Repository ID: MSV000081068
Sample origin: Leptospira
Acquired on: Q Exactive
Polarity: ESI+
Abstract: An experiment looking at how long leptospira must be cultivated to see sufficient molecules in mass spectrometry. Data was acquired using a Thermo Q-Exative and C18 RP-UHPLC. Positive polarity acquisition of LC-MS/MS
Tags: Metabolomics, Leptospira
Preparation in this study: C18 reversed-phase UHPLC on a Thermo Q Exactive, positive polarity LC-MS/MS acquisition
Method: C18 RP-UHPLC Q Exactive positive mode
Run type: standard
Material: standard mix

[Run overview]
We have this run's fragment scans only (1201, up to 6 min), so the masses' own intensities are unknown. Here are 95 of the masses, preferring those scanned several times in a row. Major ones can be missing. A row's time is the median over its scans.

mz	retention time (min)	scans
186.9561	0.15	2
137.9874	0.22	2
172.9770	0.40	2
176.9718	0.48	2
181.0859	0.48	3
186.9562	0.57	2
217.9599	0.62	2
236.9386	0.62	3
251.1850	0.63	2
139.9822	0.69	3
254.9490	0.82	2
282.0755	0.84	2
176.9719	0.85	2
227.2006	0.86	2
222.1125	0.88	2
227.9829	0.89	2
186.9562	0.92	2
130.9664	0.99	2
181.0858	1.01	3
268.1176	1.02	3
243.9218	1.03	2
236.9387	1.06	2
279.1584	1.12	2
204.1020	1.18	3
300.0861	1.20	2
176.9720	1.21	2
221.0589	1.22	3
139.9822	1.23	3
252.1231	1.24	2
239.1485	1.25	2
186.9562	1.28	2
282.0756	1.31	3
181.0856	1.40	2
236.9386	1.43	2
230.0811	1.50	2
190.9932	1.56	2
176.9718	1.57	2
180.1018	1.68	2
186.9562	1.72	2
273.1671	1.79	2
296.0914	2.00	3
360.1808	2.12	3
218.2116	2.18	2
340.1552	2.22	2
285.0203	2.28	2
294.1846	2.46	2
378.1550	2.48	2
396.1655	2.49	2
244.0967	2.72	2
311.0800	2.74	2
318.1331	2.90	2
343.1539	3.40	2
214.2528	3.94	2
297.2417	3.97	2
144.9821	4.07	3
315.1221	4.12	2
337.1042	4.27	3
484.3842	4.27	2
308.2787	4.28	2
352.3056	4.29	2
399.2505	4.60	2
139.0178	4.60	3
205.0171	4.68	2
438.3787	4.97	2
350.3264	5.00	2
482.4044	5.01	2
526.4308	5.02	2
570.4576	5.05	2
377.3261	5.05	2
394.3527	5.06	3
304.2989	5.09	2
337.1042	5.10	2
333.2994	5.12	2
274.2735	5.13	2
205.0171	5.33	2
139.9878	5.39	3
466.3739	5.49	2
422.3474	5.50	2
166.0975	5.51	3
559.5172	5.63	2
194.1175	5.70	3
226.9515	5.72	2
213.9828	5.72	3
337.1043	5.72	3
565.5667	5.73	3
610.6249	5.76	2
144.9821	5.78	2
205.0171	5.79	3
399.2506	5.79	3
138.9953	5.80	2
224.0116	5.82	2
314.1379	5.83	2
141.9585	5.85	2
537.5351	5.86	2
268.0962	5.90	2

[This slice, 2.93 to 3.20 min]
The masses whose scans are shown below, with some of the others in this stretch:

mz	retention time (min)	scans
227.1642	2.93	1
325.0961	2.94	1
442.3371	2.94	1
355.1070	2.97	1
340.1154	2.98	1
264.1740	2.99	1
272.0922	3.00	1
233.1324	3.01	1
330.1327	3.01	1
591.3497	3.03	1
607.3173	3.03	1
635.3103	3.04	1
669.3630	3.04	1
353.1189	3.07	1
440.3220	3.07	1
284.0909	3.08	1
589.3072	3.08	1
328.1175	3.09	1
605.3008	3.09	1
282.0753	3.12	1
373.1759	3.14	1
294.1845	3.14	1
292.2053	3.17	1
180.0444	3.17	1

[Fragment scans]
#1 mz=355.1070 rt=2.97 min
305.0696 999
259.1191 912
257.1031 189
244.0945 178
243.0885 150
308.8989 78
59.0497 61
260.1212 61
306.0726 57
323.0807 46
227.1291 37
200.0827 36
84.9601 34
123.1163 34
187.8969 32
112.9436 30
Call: Ion C14H19N4O5S+, likely [M+H]+ of C14H18N4O5S; structure open. (p = 0.95).
Peaks:
  59.0497 C3H7O+
  244.0945 C12H12N4O2+•
  257.1031 C13H13N4O2+
  259.1191 C13H15N4O2+ loss of CH4O3S
  305.0696 C13H13N4O3S+
  323.0807 C13H15N4O4S+ loss of CH4O

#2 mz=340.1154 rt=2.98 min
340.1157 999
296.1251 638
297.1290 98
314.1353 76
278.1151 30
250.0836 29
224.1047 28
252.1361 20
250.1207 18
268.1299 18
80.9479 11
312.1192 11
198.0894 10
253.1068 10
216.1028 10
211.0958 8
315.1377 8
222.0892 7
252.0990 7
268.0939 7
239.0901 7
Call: Ion C17H19NNaO5+, likely [M+Na]+ of C17H19NO5; structure open. Another ion of the same compound would help confirm this. (p = 0.82).
Peaks:
  224.1047 C13H15NNaO+ loss of C4H4O4
  250.0836 C14H13NNaO2+ loss of C3H6O3
  278.1151 C16H17NNaO2+ loss of CH2O3
  296.1251 C16H19NNaO3+ loss of CO2
  340.1157 C17H19NNaO5+ precursor

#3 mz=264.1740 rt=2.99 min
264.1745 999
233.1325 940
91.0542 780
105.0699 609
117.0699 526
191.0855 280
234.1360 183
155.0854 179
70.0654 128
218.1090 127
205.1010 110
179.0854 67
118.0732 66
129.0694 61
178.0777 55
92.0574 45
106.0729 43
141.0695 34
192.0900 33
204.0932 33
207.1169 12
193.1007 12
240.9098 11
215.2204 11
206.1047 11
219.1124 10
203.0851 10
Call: [M+H]+ of Nortriptyline (C19H21N); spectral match. CNCCC=C1c2ccccc2CCc2ccccc21. (Benzenoids > Dibenzocycloheptenes).
Peaks:
  70.0654 C4H8N+ loss of C15H14
  91.0542 C7H7+ benzyl/tropylium
  105.0699 C8H9+ loss of C11H13N
  117.0699 C9H9+ loss of C10H13N
  129.0694 C10H9+ loss of C9H13N
  141.0695 C11H9+ loss of C8H13N
  155.0854 C12H11+ loss of C7H11N
  179.0854 C14H11+ loss of C5H11N
  191.0855 C15H11+ loss of C4H11N
  193.1007 C15H13+ loss of C4H9N
  205.1010 C16H13+ loss of C3H9N
  207.1169 C16H15+ loss of C3H7N
  218.1090 C17H14+•
  233.1325 C18H17+ loss of CH5N
  264.1745 C19H22N+ precursor

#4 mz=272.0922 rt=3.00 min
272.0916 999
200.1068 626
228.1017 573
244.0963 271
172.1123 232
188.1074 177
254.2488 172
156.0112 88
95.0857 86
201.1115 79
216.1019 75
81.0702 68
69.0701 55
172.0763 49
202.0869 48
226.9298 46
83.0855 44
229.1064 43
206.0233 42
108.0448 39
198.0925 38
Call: Ion formula probably C15H14NO4+. (p = 0.77).
Peaks:
  69.0701 C5H9+
  81.0702 C6H9+ loss of C9H5NO4
  108.0448 C6H6NO+ loss of C9H8O3
  172.0763 C11H10NO+ loss of C4H4O3
  172.1123 C12H14N+ loss of C3O4
  188.1074 C12H14NO+ loss of C3O3
  198.0925 C13H12NO+ loss of C2H2O3
  200.1068 C13H14NO+ loss of C2O3
  202.0869 C12H12NO2+ loss of C3H2O2
  216.1019 C13H14NO2+ loss of C2O2
  228.1017 C14H14NO2+ loss of CO2
  244.0963 C14H14NO3+ loss of CO
  272.0916 C15H14NO4+ precursor

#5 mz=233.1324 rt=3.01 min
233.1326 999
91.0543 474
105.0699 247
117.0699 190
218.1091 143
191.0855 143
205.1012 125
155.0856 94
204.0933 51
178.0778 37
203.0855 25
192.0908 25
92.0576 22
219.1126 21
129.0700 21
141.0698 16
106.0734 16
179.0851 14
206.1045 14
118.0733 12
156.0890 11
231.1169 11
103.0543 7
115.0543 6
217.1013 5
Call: The ion is C18H17+. (p = 1.00).
Peaks:
  91.0543 C7H7+ loss of C11H10
  105.0699 C8H9+ loss of C10H8
  117.0699 C9H9+ loss of C9H8
  129.0700 C10H9+ loss of C8H8
  155.0856 C12H11+ loss of C6H6
  191.0855 C15H11+ loss of C3H6
  203.0855 C16H11+ loss of C2H6
  204.0933 C16H12+•
  205.1012 C16H13+ loss of C2H4
  218.1091 C17H14+•
  233.1326 C18H17+ precursor

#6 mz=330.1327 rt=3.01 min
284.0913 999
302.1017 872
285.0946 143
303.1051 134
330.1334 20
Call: Ion C18H20NO5+, likely [M+H]+ of C18H19NO5; structure open. (p = 0.98).
Peaks:
  284.0913 C16H14NO4+ loss of C2H6O
  302.1017 C16H16NO5+ loss of C2H4
  330.1334 C18H20NO5+ precursor

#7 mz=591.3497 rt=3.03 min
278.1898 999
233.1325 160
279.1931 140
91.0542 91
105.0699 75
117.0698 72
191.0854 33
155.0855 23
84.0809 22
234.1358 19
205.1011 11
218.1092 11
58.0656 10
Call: Small ions: 117.0698 C9H9+, 105.0699 C8H9+, 91.0542 C7H7+.

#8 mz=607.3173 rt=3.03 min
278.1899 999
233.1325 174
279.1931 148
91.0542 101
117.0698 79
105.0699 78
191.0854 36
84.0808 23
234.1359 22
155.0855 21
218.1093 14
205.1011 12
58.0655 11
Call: Small ions: 117.0698 C9H9+, 105.0699 C8H9+, 91.0542 C7H7+.

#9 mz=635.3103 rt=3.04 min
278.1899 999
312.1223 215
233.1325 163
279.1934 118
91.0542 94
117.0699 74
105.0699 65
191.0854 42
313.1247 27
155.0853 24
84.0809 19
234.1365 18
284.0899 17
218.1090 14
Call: Small ions: 117.0699 C9H9+, 105.0699 C8H9+, 91.0542 C7H7+.

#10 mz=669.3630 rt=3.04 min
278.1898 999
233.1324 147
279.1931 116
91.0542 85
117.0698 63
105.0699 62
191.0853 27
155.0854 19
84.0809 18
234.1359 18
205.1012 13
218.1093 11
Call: The ion is C42H50N2NaO4+. (p = 0.91).
Candidates for C21H25NO2 [2M+Na]+, with the chance of each:
  15% CN(C)CCCC1(OC=O)c2ccccc2CCc2ccccc21 (in silico)
  85% other
Peaks:
  91.0542 C7H7+
  105.0699 C8H9+
  117.0698 C9H9+
  233.1324 C18H17+
  278.1898 C20H24N+

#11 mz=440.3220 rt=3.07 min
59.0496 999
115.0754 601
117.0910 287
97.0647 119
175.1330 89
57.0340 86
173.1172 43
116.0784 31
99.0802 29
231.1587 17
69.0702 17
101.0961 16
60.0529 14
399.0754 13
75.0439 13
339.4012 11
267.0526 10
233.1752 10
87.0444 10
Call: Ion C21H46NO8+, likely [M+NH4]+ of C21H42O8; structure open. (p = 1.00). Likely class: Organooxygen compounds.
Candidates for C21H42O8 [M+NH4]+, with the chance of each:
  10% CC(O)COC(C)COC(C)COC(C)COC(C)COC(C)COCC1CO1 (in silico)
  3% CC(=O)COC(C)COC(C)COC(C)COC(C)COC(C)COC(C)CO (in silico)
  87% other
Peaks:
  57.0340 C3H5O+
  59.0496 C3H7O+
  97.0647 C6H9O+
  115.0754 C6H11O2+
  117.0910 C6H13O2+
  173.1172 C9H17O3+
  175.1330 C9H19O3+

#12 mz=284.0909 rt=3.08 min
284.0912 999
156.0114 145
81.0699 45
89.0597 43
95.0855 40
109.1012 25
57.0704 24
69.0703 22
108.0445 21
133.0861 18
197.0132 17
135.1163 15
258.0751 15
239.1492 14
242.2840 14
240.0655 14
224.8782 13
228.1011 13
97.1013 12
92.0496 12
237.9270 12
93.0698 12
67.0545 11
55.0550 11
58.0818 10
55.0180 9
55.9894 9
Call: Small ions: 133.0861 C6H13O3+, 109.1012 C8H13+, 108.0445 C6H6NO+, 97.1013 C7H13+, 95.0855 C7H11+, 93.0698 C7H9+, 92.0496 C6H6N+, 89.0597 C4H9O2+, 81.0699 C6H9+, 69.0703 C5H9+, 67.0545 C5H7+, 57.0704 C4H9+, 55.0550 C4H7+, 55.0180 C3H3O+. Commonly read as 89.0597 (polyethylene glycol unit), though other structures fit. Candidate ion formulas, none certain: C8H18N3O6S+, score 0.23.

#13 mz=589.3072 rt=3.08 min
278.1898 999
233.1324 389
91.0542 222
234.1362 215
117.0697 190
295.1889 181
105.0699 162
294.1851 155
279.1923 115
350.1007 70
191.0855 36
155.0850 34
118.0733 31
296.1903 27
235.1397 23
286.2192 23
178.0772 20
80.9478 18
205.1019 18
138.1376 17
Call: Small ions: 117.0697 C9H9+, 105.0699 C8H9+, 91.0542 C7H7+. Commonly read as 91.0542 (benzyl or tropylium), though other structures fit.

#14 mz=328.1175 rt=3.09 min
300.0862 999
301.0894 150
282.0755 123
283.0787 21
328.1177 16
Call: Ion C18H18NO5+, likely [M+H]+ of C18H17NO5; structure open. (p = 0.94).
Peaks:
  282.0755 C16H12NO4+ loss of C2H6O
  300.0862 C16H14NO5+ loss of C2H4
  328.1177 C18H18NO5+ precursor

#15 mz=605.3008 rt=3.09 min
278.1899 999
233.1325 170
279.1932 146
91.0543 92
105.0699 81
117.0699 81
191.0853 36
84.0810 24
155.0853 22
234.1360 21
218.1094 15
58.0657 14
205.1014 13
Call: Small ions: 117.0699 C9H9+, 105.0699 C8H9+, 91.0543 C7H7+.

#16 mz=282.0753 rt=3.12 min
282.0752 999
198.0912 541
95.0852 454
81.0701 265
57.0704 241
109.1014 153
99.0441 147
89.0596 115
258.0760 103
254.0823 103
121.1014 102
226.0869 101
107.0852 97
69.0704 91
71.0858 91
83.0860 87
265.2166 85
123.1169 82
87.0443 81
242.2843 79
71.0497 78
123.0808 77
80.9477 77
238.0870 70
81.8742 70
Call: Precursor loses CO2 to 238.0870. Candidate ion formulas, none certain: C16H12NO4+, score 0.79. The first would be C16H11NO4 as [M+H]+. Assuming C16H12NO4+: assigned ions: 254.0823 C15H12NO3+, 238.0870 C15H12NO2+, 226.0869 C14H12NO2+, 198.0912 C13H12NO+.

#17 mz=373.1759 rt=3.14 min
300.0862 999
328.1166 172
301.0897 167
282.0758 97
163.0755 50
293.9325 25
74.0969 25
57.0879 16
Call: Candidate ion formulas, none certain: C20H25N2O5+, score 0.37.

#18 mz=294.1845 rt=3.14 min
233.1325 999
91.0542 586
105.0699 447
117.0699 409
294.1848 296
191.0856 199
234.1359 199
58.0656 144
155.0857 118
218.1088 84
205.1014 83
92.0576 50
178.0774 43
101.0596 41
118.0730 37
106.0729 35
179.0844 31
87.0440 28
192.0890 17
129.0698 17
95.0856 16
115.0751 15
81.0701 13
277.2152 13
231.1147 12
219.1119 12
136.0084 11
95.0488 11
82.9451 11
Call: [M+H]+ of C20H23NO, probably Amitriptylinoxide, C[N+](C)([O-])CCC=C1c2ccccc2CCc2ccccc21. (p = 0.83). Likely class: Dibenzocycloheptenes.
Candidates for C20H23NO [M+H]+, with the chance of each:
  83% Amitriptylinoxide, C[N+](C)([O-])CCC=C1c2ccccc2CCc2ccccc21
  17% other
Peaks:
  58.0656 C3H8N+ dimethyliminium
  91.0542 C7H7+ benzyl/tropylium
  105.0699 C8H9+ loss of C12H15NO
  117.0699 C9H9+ loss of C11H15NO
  155.0857 C12H11+ loss of C8H13NO
  191.0856 C15H11+ loss of C5H13NO
  205.1014 C16H13+ loss of C4H11NO
  233.1325 C18H17+ loss of C2H7NO
  294.1848 C20H24NO+ precursor

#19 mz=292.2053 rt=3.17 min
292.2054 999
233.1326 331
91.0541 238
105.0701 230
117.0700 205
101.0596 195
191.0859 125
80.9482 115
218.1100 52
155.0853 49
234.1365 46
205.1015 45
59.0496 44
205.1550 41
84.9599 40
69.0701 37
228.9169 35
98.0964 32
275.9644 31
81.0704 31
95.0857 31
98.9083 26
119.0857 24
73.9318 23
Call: The ion is C21H26N+. (p = 1.00).
Peaks:
  69.0701 C5H9+
  81.0704 C6H9+
  91.0541 C7H7+
  95.0857 C7H11+ loss of C14H15N
  98.0964 C6H12N+ loss of C15H14
  105.0701 C8H9+ loss of C13H17N
  117.0700 C9H9+ loss of C12H17N
  119.0857 C9H11+ loss of C12H15N
  155.0853 C12H11+ loss of C9H15N
  191.0859 C15H11+ loss of C6H15N
  205.1015 C16H13+ loss of C5H13N
  218.1100 C17H14+•
  233.1326 C18H17+ loss of C3H9N
  292.2054 C21H26N+ precursor

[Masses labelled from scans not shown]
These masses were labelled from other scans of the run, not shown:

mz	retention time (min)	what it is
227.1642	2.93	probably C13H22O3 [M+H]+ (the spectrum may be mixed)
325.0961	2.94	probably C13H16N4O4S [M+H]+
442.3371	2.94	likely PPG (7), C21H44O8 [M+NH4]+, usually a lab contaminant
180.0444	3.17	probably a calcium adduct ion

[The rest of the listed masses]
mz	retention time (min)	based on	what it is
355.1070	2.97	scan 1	probably C14H18N4O5S [M+H]+
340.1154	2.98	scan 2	probably C17H19NO5 [M+Na]+
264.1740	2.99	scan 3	putatively Nortriptyline, C19H21N [M+H]+
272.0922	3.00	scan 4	tentatively C15H14NO4+
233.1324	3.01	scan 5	C18H17+
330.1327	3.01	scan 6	probably C18H19NO5 [M+H]+
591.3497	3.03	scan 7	unknown
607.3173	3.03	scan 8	unknown
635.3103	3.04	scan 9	unknown
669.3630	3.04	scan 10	C42H50N2NaO4+
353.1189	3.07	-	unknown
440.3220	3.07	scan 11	probably C21H42O8 [M+NH4]+
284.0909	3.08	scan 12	unknown
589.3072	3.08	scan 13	unknown
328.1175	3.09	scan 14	probably C18H17NO5 [M+H]+
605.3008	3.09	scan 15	unknown
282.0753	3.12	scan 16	unknown
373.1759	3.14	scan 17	unknown
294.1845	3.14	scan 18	likely Amitriptylinoxide, C20H23NO [M+H]+
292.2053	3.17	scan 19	C21H26N+